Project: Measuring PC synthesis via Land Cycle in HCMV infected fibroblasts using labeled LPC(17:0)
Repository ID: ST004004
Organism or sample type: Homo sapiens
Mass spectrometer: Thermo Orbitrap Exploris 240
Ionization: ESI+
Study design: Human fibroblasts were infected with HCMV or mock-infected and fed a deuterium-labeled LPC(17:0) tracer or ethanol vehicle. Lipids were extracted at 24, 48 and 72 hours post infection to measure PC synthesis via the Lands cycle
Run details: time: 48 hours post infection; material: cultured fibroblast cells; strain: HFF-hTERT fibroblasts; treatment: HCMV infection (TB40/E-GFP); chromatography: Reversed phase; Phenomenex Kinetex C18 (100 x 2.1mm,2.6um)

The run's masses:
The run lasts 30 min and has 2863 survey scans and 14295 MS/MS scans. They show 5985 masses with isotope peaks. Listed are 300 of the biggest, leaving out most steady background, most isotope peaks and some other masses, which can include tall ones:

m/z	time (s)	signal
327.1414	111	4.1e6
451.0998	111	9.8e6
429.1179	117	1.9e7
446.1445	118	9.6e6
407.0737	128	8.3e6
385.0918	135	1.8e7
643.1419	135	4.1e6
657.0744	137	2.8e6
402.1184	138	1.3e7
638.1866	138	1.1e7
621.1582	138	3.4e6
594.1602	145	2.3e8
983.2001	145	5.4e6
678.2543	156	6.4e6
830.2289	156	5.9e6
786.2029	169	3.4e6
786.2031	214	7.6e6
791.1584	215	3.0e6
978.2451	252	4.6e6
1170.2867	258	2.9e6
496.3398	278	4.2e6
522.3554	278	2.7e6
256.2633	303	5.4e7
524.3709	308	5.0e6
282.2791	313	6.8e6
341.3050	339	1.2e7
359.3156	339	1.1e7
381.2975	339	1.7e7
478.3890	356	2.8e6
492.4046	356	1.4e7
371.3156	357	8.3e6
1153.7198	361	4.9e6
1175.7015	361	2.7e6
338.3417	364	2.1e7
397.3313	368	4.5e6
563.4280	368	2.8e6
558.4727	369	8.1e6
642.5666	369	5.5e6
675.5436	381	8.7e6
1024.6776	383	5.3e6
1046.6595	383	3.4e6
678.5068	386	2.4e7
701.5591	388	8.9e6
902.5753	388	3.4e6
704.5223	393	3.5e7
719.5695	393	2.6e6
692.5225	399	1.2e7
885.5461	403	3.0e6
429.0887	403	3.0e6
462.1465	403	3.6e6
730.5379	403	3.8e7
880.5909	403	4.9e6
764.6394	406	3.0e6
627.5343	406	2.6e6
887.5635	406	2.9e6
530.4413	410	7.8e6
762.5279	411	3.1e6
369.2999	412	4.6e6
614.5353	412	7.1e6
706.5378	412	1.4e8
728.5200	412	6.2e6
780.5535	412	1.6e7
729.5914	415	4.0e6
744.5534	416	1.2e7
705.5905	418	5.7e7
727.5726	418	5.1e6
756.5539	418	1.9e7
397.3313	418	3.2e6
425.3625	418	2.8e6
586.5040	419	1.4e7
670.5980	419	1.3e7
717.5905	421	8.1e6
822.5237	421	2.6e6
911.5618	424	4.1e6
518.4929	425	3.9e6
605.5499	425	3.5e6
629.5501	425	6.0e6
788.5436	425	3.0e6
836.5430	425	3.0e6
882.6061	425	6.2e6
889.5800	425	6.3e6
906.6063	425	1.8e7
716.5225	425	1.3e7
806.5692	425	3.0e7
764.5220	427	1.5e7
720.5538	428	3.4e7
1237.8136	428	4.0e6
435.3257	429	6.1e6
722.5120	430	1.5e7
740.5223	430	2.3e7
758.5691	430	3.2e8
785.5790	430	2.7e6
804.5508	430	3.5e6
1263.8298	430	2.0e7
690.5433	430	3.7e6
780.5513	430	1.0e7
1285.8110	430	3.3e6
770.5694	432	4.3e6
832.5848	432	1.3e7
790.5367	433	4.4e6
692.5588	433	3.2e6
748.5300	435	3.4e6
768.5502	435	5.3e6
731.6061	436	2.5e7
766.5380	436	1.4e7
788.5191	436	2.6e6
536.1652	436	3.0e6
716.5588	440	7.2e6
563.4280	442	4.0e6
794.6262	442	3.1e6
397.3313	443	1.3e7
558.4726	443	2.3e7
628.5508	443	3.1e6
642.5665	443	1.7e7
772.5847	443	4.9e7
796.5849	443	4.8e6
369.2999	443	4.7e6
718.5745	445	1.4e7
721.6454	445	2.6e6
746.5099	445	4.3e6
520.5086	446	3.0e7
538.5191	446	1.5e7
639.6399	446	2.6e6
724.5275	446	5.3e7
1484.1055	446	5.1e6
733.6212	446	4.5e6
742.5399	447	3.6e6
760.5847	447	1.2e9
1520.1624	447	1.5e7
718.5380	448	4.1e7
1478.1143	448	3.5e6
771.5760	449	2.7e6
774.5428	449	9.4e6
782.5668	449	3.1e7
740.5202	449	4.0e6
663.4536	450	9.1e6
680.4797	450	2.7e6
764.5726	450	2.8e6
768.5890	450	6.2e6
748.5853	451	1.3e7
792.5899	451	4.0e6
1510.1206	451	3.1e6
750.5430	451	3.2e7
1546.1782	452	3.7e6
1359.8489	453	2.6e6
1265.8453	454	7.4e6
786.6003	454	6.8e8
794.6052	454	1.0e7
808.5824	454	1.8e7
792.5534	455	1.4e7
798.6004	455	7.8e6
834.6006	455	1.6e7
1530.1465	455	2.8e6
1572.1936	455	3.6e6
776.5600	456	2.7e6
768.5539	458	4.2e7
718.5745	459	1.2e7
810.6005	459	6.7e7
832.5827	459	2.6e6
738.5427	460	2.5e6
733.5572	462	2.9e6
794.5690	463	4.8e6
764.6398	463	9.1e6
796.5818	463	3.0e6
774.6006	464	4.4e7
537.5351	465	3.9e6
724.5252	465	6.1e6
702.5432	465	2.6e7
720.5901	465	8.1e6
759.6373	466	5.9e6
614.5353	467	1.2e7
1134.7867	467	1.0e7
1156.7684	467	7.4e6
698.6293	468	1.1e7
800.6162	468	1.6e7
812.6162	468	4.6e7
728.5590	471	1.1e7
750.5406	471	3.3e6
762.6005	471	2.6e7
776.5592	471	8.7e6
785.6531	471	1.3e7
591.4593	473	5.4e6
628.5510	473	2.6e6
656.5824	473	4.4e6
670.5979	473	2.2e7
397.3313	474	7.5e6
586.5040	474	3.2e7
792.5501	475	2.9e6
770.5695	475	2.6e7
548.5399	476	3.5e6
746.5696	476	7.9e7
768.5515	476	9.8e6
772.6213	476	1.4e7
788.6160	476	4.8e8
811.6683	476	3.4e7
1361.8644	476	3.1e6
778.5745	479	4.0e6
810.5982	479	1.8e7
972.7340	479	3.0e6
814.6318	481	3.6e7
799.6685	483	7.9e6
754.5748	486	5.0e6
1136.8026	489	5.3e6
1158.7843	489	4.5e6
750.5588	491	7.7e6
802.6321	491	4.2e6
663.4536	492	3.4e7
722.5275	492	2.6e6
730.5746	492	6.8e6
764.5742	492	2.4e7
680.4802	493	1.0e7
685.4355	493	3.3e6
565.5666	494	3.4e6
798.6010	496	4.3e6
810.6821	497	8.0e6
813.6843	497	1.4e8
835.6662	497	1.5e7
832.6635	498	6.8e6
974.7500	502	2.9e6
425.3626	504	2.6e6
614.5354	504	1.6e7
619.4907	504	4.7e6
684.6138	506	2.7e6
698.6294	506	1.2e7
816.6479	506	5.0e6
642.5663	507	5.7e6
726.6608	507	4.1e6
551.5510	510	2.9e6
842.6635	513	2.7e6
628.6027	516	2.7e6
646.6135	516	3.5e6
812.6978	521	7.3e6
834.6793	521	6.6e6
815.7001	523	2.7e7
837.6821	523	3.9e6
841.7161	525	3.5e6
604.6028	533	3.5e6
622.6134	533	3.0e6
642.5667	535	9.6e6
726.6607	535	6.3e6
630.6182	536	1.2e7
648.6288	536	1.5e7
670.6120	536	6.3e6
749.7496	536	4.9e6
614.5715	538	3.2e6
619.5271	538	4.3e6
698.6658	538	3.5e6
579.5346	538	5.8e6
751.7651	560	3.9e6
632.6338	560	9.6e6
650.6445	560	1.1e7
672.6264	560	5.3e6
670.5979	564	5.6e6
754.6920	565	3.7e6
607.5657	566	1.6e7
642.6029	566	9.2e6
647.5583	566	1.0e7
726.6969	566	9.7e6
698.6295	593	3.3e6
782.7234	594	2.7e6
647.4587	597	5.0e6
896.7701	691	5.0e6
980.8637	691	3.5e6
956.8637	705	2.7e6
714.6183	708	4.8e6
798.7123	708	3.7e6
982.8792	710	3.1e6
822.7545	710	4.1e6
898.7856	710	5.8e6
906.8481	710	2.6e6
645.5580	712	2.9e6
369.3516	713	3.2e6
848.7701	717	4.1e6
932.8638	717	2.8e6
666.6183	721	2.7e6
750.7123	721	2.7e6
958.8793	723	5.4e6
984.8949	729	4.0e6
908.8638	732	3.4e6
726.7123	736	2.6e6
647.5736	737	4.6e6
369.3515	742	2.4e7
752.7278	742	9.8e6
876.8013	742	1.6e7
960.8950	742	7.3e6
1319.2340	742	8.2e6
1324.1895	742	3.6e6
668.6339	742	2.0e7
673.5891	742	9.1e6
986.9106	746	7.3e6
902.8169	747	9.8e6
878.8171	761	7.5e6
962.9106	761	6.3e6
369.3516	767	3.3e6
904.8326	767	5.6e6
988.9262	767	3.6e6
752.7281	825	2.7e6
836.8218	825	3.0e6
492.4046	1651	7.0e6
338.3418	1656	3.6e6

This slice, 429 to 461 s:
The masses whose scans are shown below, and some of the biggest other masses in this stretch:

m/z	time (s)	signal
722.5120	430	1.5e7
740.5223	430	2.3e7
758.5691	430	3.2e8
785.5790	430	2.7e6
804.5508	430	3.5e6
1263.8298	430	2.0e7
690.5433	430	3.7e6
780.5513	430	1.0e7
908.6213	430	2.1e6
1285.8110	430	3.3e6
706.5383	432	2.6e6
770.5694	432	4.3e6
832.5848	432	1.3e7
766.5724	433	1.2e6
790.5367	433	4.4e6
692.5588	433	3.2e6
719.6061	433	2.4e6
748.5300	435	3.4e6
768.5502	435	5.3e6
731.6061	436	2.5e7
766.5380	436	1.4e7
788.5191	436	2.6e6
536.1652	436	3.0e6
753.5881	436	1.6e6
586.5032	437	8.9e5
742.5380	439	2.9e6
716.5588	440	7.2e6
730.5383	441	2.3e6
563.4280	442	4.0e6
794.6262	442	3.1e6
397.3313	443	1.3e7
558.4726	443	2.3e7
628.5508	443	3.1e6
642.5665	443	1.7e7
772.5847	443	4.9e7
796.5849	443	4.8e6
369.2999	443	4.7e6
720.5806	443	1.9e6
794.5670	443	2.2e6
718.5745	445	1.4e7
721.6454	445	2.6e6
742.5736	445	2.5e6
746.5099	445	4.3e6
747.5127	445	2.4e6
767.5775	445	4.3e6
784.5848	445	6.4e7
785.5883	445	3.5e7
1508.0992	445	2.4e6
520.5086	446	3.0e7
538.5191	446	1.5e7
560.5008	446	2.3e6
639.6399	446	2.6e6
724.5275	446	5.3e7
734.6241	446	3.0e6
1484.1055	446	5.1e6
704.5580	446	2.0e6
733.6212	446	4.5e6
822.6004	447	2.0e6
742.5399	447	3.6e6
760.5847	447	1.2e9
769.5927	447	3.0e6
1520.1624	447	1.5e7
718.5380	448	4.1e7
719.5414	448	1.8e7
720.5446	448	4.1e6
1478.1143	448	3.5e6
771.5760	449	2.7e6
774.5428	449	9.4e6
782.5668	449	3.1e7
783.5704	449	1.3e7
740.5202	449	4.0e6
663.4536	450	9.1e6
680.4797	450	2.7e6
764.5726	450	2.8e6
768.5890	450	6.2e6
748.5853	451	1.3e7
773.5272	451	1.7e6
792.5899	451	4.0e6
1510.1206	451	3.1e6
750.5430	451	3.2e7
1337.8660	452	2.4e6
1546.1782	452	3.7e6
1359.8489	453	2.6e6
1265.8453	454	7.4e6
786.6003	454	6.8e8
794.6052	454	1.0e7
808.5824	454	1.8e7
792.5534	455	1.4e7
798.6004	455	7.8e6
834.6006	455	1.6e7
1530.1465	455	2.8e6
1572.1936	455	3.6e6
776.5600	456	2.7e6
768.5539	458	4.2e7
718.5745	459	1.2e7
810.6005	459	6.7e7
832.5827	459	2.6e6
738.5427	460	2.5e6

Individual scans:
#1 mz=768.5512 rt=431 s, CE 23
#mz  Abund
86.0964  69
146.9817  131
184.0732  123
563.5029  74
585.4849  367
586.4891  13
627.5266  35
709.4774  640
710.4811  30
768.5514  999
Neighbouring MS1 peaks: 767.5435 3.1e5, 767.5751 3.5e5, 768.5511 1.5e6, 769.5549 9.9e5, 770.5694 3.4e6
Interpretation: Composition C41H80NNaO8P+; not identified further.
Peaks: 86.0964: C5H12N+ | 146.9817: C2H5NaO4P+ | 563.5029: C36H67O4+ | 585.4849: C36H66NaO4+ | 709.4774: C38H71NaO8P+ (C3H9N lost) | 768.5514: C41H80NNaO8P+ precursor

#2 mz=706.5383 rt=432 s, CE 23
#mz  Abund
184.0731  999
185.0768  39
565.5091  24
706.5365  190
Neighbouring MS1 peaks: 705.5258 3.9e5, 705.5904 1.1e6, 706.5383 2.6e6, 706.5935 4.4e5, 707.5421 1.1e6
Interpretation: Likely formula C38H76NO8P ([M+H]+, ion C38H77NO8P+).
Peaks: 184.0731: C5H15NO4P+ | 706.5365: C38H77NO8P+ precursor

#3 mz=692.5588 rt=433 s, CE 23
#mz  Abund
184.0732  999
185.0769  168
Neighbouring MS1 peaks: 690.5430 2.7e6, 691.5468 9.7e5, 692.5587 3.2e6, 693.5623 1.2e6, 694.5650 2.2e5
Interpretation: Likely formula C38H78NO7P ([M+H]+, ion C38H79NO7P+). Likely class: Glycerophospholipids.
Peaks: 184.0732: C5H15NO4P+

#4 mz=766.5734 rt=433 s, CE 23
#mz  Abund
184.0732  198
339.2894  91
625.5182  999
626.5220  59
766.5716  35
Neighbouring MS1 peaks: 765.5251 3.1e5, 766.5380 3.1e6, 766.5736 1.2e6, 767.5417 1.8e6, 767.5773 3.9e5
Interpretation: Composition C44H81NO7P+; not identified further.
Peaks: 184.0732: C5H15NO4P+ | 339.2894: C21H39O3+ | 766.5716: C44H81NO7P+ precursor

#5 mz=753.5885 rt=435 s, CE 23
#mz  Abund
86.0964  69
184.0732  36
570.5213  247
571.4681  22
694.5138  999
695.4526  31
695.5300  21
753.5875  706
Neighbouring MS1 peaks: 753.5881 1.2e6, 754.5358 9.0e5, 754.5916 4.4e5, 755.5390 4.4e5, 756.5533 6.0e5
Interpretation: [M+Na]+ of SM 36:1;O2, C41H83N2O6P.
Peaks: 86.0964: C5H12N+ | 570.5213: C36H69NNaO2+ | 694.5138: C38H74NNaO6P+ (C3H9N lost) | 753.5875: C41H83N2NaO6P+ precursor

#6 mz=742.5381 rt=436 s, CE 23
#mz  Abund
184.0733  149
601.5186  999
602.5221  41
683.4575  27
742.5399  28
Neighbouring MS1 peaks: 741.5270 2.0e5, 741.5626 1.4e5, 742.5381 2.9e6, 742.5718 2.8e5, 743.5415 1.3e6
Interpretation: Composition C41H77NO8P+; not identified further. Likely class: Glycerophospholipids.
Peaks: 184.0733: C5H15NO4P+ | 601.5186: C39H69O4+ | 742.5399: C41H77NO8P+ precursor

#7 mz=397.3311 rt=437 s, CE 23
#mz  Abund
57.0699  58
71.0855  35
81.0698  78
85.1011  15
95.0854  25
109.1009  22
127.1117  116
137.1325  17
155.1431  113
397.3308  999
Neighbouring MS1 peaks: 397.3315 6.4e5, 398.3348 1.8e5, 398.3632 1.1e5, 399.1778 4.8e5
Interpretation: Composition C24H45O4+; not identified further. Possibly formed in the source.
Peaks: 57.0699: C4H9+ | 71.0855: C5H11+ | 81.0698: C6H9+ | 85.1011: C6H13+ | 95.0854: C7H11+ | 109.1009: C8H13+ | 127.1117: C8H15O+ | 137.1325: C10H17+ | 155.1431: C10H19O+ | 397.3308: C24H45O4+ precursor

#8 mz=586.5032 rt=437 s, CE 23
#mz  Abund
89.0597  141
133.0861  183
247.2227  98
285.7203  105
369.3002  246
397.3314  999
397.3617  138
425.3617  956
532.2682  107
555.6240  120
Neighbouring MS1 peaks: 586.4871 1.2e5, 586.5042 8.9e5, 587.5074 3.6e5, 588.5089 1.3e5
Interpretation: Likely formula C34H64O6 ([M+NH4]+, ion C34H68NO6+). Likely class: Glycerolipids.
Peaks: 369.3002: C22H41O4+ | 397.3314: C24H45O4+ | 425.3617: C26H49O4+

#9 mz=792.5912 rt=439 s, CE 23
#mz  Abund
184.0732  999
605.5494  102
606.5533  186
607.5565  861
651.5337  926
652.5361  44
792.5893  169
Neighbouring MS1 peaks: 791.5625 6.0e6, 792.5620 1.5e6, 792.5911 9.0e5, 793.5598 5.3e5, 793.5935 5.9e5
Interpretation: Likely the lipid PC O-38:6 (C46H82NO7P, [M+H]+). This scan alone may not settle the call. The spectrum may be mixed.
Peaks: 184.0732: C5H15NO4P+ | 605.5494: C39H73O4+ | 792.5893: C46H83NO7P+ precursor

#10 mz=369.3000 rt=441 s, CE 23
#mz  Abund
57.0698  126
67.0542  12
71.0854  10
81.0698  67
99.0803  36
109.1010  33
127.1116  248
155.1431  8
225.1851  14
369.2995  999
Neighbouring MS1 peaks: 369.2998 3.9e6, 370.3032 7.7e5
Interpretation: Composition C22H41O4+; not identified further. Likely class: Fatty Acyls. Possibly formed in the source.
Peaks: 57.0698: C4H9+ | 67.0542: C5H7+ | 71.0854: C5H11+ | 81.0698: C6H9+ | 99.0803: C6H11O+ | 109.1010: C8H13+ | 127.1116: C8H15O+ | 225.1851: C14H25O2+ | 369.2995: C22H41O4+ precursor

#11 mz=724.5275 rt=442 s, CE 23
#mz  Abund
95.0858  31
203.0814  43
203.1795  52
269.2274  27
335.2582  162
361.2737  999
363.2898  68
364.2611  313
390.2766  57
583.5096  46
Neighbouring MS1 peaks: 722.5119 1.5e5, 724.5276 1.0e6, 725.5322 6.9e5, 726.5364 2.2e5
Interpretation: Composition C41H75NO7P+; not identified further.
Peaks: 203.1795: C15H23+ | 335.2582: C21H35O3+ | 361.2737: C23H37O3+ | 363.2898: C23H39O3+ | 364.2611: C18H39NO4P+ | 390.2766: C20H41NO4P+ | 583.5096: C39H67O3+

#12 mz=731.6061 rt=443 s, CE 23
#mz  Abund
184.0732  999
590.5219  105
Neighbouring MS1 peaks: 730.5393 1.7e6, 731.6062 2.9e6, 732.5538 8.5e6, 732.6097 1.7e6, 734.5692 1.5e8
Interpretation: Appears at about the same time as scan 5, and together they fit one molecule, C41H83N2O6P, as [M+Na]+ there and [M+H]+ here. The ion is then C41H84N2O6P+.
Peaks: 184.0732: C5H15NO4P+

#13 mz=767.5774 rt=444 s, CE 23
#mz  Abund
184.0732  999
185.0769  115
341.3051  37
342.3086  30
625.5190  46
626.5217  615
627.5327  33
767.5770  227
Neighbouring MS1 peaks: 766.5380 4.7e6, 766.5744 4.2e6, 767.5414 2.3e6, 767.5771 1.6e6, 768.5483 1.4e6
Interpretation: Composition C44H81NO7P+; not identified further. The selected precursor is its M+1 isotope peak. The spectrum may be mixed.

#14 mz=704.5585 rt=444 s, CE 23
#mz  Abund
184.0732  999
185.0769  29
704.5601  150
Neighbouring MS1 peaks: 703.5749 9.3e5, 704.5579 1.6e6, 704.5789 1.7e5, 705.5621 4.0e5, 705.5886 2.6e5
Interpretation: Likely the lipid PC O-31:1 (C39H78NO7P, [M+H]+).
Peaks: 184.0732: C5H15NO4P+ | 704.5601: C39H79NO7P+ precursor

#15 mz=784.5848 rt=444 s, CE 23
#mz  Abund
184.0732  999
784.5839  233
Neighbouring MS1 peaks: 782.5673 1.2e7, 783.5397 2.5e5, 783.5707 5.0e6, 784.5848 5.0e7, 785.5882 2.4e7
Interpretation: Likely formula C44H82NO8P ([M+H]+, ion C44H83NO8P+).
Peaks: 184.0732: C5H15NO4P+ | 784.5839: C44H83NO8P+ precursor

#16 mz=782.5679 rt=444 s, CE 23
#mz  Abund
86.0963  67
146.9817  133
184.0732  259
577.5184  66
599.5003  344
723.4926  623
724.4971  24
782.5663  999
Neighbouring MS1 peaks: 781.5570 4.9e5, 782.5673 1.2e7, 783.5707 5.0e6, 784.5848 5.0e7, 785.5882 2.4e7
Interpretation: [M+Na]+ of PC 34:1, C42H82NO8P.
Peaks: 86.0963: C5H12N+ | 146.9817: C2H5NaO4P+ | 577.5184: C37H69O4+ | 599.5003: C37H68NaO4+ | 723.4926: C39H73NaO8P+ (C3H9N lost) | 782.5663: C42H82NNaO8P+ precursor

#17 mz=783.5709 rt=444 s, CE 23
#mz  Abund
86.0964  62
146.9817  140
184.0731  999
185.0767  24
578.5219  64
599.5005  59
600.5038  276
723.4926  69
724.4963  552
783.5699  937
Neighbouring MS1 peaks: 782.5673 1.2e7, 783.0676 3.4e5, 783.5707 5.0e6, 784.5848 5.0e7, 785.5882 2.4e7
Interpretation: Ion formula probably C42H82NNaO8P+. The selected precursor is its M+1 isotope peak.

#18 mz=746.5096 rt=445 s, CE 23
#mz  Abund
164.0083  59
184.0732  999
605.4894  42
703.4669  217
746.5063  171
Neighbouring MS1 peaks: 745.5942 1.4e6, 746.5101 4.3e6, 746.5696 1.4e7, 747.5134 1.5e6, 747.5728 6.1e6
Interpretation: Ion formula probably C41H74NNaO7P+. The spectrum may be mixed.
Peaks: 164.0083: C2H8NNaO4P+ | 605.4894: C39H66NaO3+ | 703.4669: C39H69NaO7P+ (C2H5N lost) | 746.5063: C41H74NNaO7P+ precursor

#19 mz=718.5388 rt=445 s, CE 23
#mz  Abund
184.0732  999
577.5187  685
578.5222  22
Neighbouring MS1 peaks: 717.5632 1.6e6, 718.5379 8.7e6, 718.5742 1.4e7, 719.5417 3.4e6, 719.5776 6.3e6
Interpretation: Composition C39H77NO8P+; not identified further.
Peaks: 184.0732: C5H15NO4P+ | 577.5187: C37H69O4+

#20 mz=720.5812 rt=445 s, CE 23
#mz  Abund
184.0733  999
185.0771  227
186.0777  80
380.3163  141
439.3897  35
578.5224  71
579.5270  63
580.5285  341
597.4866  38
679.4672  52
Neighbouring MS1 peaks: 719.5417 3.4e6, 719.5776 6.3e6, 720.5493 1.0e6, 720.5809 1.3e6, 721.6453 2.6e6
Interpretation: Tentatively the lipid PC O-32:1 (C40H80NO7P, [M+H]+). The selected precursor is its M+2 isotope peak.

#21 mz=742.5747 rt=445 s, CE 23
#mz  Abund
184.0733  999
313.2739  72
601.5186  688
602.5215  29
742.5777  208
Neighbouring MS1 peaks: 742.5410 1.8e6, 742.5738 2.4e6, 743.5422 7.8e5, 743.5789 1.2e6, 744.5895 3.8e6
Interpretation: ether phosphatidylcholine; PC O-34:3; C42H80NO7P; [M+H]+.
Peaks: 184.0733: C5H15NO4P+ | 313.2739: C19H37O3+ | 601.5186: C39H69O4+ | 742.5777: C42H81NO7P+ precursor

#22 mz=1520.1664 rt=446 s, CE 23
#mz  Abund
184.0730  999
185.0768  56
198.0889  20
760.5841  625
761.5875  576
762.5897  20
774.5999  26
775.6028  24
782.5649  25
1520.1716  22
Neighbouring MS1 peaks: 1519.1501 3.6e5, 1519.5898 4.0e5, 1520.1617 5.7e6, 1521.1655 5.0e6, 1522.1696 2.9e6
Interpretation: Appears at about the same time as scan 16, and together they fit one molecule, C42H82NO8P, as [M+Na]+ there and [2M+H]+ here. So this ion is probably C84H165N2O16P2+.

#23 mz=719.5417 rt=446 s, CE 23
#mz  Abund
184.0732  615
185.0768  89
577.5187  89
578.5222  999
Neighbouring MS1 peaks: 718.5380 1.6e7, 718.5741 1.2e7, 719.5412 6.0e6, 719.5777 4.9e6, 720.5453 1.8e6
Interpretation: Composition C39H77NO8P+; not identified further. The selected precursor is its M+1 isotope peak.

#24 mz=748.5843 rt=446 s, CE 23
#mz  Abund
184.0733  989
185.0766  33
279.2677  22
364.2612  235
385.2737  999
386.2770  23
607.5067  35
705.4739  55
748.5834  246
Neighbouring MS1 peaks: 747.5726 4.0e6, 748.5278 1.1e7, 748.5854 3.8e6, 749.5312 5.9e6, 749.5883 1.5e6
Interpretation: [M+H]+ of PC 33:0, C41H82NO8P.
Peaks: 184.0733: C5H15NO4P+ | 364.2612: C18H39NO4P+ | 385.2737: C25H37O3+ | 748.5834: C41H83NO8P+ precursor

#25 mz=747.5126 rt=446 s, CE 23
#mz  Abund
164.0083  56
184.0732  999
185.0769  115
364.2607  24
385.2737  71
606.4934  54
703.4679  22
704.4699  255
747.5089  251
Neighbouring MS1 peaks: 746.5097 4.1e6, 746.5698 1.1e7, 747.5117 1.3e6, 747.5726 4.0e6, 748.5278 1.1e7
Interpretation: Ion formula probably C41H74NNaO7P+. The selected precursor is its M+1 isotope peak. The spectrum may be mixed.

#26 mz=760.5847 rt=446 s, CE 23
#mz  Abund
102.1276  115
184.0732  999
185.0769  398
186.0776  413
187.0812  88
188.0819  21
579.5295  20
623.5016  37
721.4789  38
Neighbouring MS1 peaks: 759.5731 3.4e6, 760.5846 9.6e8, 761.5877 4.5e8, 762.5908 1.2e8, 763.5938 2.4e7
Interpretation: Elutes with scan 16, and together they fit one molecule, C42H82NO8P, as [M+Na]+ there and [M+H]+ here. Level 3: PC 34:1 | C42H82NO8P | [M+H]+. Sum composition; the individual chains are not resolved.
Peaks: 102.1276: C6H16N+ | 184.0732: C5H15NO4P+

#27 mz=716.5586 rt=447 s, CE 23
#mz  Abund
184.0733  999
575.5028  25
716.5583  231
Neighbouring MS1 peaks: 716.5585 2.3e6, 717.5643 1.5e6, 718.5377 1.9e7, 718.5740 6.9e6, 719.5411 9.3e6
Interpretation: Likely formula C40H78NO7P ([M+H]+, ion C40H79NO7P+). Likely class: Glycerophospholipids.
Peaks: 184.0733: C5H15NO4P+ | 716.5583: C40H79NO7P+ precursor

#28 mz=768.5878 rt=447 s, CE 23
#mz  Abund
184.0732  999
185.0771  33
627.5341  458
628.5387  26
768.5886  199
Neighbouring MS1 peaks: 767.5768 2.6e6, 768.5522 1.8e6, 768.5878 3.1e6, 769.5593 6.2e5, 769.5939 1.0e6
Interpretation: [M+H]+ of PC O-36:4, C44H82NO7P (rule-based lipid annotation).
Peaks: 184.0732: C5H15NO4P+ | 627.5341: C41H71O4+ | 768.5886: C44H83NO7P+ precursor

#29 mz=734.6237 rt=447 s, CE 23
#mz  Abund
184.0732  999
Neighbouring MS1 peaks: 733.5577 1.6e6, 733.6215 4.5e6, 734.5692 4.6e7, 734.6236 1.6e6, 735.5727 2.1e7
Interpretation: [M+H]+ of SM 36:0;O2, C41H85N2O6P. The selected precursor is its M+1 isotope peak. The spectrum may be mixed.

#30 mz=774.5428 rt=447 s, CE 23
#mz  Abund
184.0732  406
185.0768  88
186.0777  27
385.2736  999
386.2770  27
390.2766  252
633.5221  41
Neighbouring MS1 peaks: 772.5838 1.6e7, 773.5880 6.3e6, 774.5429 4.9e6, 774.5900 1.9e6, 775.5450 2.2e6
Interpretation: Composition C45H77NO7P+; not identified further.
Peaks: 184.0732: C5H15NO4P+ | 385.2736: C25H37O3+ | 390.2766: C20H41NO4P+

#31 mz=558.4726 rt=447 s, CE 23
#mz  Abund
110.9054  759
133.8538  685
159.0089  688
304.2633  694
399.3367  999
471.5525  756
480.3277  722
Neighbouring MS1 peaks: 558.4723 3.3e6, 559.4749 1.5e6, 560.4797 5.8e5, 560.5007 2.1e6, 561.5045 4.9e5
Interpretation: Composition C32H64NO6+; not identified further. This scan alone may not settle the call. Some main peaks are unassigned, so the spectrum may be mixed.

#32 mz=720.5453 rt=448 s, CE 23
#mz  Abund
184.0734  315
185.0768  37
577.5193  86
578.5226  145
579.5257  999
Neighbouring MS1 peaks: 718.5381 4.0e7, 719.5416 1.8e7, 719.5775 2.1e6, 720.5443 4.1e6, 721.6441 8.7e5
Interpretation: Composition C39H77NO8P+; not identified further. The selected precursor is its M+2 isotope peak.

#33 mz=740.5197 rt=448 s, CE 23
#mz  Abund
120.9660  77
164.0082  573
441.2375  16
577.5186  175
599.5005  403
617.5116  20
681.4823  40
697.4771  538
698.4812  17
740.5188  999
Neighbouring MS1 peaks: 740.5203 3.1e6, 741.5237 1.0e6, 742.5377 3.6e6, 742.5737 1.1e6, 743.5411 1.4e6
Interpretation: Likely the lipid PE 34:1 (C39H76NO8P, [M+Na]+). This ion alone may not settle the call.
Peaks: 164.0082: C2H8NNaO4P+ | 577.5186: C37H69O4+ | 599.5005: C37H68NaO4+ | 681.4823: C37H71NaO7P+ (C2H5NO lost) | 697.4771: C37H71NaO8P+ (C2H5N lost) | 740.5188: C39H76NNaO8P+ precursor

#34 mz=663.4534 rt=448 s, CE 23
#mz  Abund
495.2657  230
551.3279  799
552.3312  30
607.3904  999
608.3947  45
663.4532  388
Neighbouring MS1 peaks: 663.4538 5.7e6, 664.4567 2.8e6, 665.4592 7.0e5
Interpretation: [M+H]+ of C42H63O4P, probably Tris(2,4-di-tert-butylphenyl)phosphate, CC(C)(C)c1ccc(OP(=O)(Oc2ccc(C(C)(C)C)cc2C(C)(C)C)Oc2ccc(C(C)(C)C)cc2C(C)(C)C)c(C(C)(C)C)c1.
Possible structures for C42H63O4P [M+H]+ (probability): Tris(2,4-di-tert-butylphenyl)phosphate, CC(C)(C)c1ccc(OP(=O)(Oc2ccc(C(C)(C)C)cc2C(C)(C)C)Oc2ccc(C(C)(C)C)cc2C(C)(C)C)c(C(C)(C)C)c1 (0.78) | something else (0.22)
Peaks: 495.2657: C30H40O4P+ | 551.3279: C34H48O4P+ | 607.3904: C38H56O4P+ (C4H8 lost) | 663.4532: C42H64O4P+ precursor

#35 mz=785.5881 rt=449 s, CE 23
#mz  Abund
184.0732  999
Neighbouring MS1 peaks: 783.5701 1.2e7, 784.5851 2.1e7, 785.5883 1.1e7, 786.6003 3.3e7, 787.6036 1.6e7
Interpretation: Likely the lipid PC 36:3 (C44H82NO8P, [M+H]+). The selected precursor is its M+1 isotope peak.

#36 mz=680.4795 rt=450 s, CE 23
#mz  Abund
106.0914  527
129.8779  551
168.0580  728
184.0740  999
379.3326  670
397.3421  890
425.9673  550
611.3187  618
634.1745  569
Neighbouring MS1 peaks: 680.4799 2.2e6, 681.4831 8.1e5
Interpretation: Composition C42H67NO4P+; not identified further. This ion alone may not settle the call.

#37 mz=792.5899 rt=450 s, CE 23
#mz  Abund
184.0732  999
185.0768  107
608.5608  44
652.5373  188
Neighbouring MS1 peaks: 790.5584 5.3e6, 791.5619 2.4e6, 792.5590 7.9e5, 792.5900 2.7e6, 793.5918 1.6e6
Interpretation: Lipid: PC O-38:6 (C46H82NO7P, [M+H]+).
Peaks: 184.0732: C5H15NO4P+ | 608.5608: C38H74NO4+

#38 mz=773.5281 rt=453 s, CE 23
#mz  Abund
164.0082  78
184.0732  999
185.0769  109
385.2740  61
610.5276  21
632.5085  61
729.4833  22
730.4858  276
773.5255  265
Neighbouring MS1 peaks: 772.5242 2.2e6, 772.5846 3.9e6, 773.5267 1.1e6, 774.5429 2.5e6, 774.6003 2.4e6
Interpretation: Ion formula probably C43H76NNaO7P+. Likely class: Glycerophospholipids. The selected precursor is its M+1 isotope peak. The spectrum may be mixed.

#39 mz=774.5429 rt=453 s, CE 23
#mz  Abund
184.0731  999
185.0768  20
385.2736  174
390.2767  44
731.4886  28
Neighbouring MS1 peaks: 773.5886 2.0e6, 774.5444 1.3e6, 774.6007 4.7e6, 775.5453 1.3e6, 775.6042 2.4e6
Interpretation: Composition C45H77NO7P+; not identified further.
Peaks: 184.0731: C5H15NO4P+ | 385.2736: C25H37O3+ | 390.2767: C20H41NO4P+

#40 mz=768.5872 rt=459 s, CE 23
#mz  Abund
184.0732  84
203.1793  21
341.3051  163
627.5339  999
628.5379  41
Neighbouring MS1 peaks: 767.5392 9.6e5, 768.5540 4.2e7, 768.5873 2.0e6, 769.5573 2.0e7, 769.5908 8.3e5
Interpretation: Ion formula probably C44H83NO7P+. This scan alone may not settle the call. The spectrum may be mixed.
Peaks: 184.0732: C5H15NO4P+ | 341.3051: C21H41O3+ | 627.5339: C41H71O4+

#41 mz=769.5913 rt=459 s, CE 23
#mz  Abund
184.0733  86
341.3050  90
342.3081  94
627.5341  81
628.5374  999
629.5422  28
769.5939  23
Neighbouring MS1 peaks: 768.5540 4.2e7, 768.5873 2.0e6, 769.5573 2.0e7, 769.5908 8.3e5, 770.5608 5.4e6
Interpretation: Composition C44H83NO7P+; not identified further. The selected precursor is its M+1 isotope peak. The spectrum may be mixed.

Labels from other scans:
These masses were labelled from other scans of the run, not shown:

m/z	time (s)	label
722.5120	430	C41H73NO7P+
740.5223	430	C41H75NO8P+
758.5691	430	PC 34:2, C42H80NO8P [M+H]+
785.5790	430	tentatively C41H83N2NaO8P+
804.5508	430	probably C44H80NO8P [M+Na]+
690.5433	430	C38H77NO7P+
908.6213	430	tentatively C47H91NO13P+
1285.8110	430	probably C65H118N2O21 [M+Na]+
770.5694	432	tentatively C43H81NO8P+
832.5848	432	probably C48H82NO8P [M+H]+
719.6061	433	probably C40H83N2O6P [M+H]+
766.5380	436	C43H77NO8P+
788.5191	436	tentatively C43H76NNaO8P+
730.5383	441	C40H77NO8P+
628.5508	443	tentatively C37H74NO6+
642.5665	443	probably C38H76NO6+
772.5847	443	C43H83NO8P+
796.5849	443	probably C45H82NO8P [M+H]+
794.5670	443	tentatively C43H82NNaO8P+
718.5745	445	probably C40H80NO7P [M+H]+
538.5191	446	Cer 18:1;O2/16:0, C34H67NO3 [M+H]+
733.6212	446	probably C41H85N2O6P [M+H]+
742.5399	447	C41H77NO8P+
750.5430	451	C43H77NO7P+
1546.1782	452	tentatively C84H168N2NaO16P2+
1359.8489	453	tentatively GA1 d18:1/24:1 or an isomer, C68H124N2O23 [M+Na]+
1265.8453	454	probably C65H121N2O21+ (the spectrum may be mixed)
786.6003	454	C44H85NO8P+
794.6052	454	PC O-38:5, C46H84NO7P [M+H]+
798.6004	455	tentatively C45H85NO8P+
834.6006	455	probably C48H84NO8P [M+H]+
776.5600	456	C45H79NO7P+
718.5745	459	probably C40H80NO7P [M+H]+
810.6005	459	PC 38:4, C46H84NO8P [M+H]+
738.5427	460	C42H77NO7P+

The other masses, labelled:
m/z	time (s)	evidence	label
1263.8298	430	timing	probably [M+H]+ of the molecule that gives 1285.8110 (C65H118N2O21)
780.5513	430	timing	probably [M+Na]+ of the molecule that gives 758.5691 (PC 34:2)
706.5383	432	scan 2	probably C38H76NO8P [M+H]+
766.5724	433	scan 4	C44H81NO7P+
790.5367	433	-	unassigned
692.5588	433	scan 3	probably C38H78NO7P [M+H]+
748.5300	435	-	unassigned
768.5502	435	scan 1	C41H80NNaO8P+
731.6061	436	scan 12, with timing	probably [M+H]+ of the molecule that gives 753.5881 (SM 36:1;O2)
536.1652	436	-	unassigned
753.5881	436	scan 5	SM 36:1;O2, C41H83N2O6P [M+Na]+
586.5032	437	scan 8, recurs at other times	probably C34H64O6 [M+NH4]+ (perhaps background, or a peak's tail)
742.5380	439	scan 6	C41H77NO8P+
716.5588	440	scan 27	probably C40H78NO7P [M+H]+
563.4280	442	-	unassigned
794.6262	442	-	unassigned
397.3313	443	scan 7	C24H45O4+
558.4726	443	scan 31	probably C32H64NO6+ (the spectrum may be mixed)
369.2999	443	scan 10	C22H41O4+
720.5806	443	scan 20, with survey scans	probably an isotope peak of 718.5745
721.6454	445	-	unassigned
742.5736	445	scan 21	PC O-34:3, C42H80NO7P [M+H]+
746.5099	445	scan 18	tentatively C41H74NNaO7P+ (the spectrum may be mixed)
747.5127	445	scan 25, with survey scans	probably an isotope peak of 746.5099
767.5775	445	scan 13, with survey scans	probably an isotope peak of 766.5742
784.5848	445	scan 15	probably C44H82NO8P [M+H]+
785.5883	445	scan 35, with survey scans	probably an isotope peak of 784.5848
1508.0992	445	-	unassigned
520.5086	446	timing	probably [M+H-H2O]+ of the molecule that gives 538.5191 (Cer 18:1;O2/16:0)
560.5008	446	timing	probably [M+Na]+ of the molecule that gives 538.5191 (Cer 18:1;O2/16:0)
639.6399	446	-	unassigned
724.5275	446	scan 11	C41H75NO7P+
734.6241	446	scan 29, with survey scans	probably an isotope peak of 733.6212
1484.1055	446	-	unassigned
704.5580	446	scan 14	likely PC O-31:1, C39H78NO7P [M+H]+
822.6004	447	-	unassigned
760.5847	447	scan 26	PC 34:1, C42H82NO8P [M+H]+
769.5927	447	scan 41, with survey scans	probably an isotope peak of 768.5890
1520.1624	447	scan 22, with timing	probably [2M+H]+ of the molecule that gives 760.5847 (PC 34:1)
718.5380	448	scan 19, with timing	probably [M+H]+ of the molecule that gives 740.5202 (likely PE 34:1)
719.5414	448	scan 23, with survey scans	probably an isotope peak of 718.5380
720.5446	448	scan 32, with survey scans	probably an isotope peak of 718.5380
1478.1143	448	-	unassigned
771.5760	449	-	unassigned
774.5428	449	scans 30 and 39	C45H77NO7P+
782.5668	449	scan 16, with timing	probably [M+Na]+ of the molecule that gives 760.5847 (PC 34:1)
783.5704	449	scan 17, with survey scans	probably an isotope peak of 782.5668
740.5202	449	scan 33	likely PE 34:1, C39H76NO8P [M+Na]+
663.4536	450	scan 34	likely Tris(2,4-di-tert-butylphenyl)phosphate, C42H63O4P [M+H]+, usually a lab contaminant
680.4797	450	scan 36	probably C42H67NO4P+
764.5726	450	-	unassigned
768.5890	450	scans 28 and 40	PC O-36:4, C44H82NO7P [M+H]+
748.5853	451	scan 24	PC 33:0, C41H82NO8P [M+H]+
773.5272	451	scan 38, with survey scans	probably an isotope peak of 772.5248
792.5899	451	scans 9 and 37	likely PC O-38:6, C46H82NO7P [M+H]+ (the spectrum may be mixed)
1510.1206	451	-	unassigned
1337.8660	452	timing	probably [M+H]+ of the molecule that gives 1359.8489 (tentatively GA1 d18:1/24:1 or an isomer)
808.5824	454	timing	probably [M+Na]+ of the molecule that gives 786.6003 (C44H84NO8P)
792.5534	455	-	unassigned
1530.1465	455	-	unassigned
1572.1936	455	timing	probably [2M+H]+ of the molecule that gives 786.6003 (C44H84NO8P)
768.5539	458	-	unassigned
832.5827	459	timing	probably [M+Na]+ of the molecule that gives 810.6005 (PC 38:4)

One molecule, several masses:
- At 430 s, 2 masses probably come from one molecule, PC 34:2 (C42H80NO8P): 758.5691 [M+H]+ and 780.5513 [M+Na]+.
- At 430 s, 2 masses probably come from one molecule, C65H118N2O21: 1285.8110 [M+Na]+ and 1263.8298 [M+H]+.
- At 436 s, 2 masses probably come from one molecule, SM 36:1;O2 (C41H83N2O6P): 753.5881 [M+Na]+ and 731.6061 [M+H]+.
- At 446 s, 3 masses probably come from one molecule, Cer 18:1;O2/16:0 (C34H67NO3): 538.5191 [M+H]+, 560.5008 [M+Na]+ and 520.5086 [M+H-H2O]+.
- At 447 s, 3 masses probably come from one molecule, PC 34:1 (C42H82NO8P): 760.5847 [M+H]+, 782.5668 [M+Na]+ and 1520.1624 [2M+H]+.
- At 449 s, 2 masses probably come from one molecule, likely PE 34:1 (C39H76NO8P): 740.5202 [M+Na]+ and 718.5380 [M+H]+.
- At 453 s, 2 masses probably come from one molecule, tentatively GA1 d18:1/24:1 or an isomer (C68H124N2O23): 1359.8489 [M+Na]+ and 1337.8660 [M+H]+.
- At 454 s, 3 masses probably come from one molecule, C44H84NO8P: 786.6003 [M+H]+, 808.5824 [M+Na]+ and 1572.1936 [2M+H]+.
- At 459 s, 2 masses probably come from one molecule, PC 38:4 (C46H84NO8P): 810.6005 [M+H]+ and 832.5827 [M+Na]+.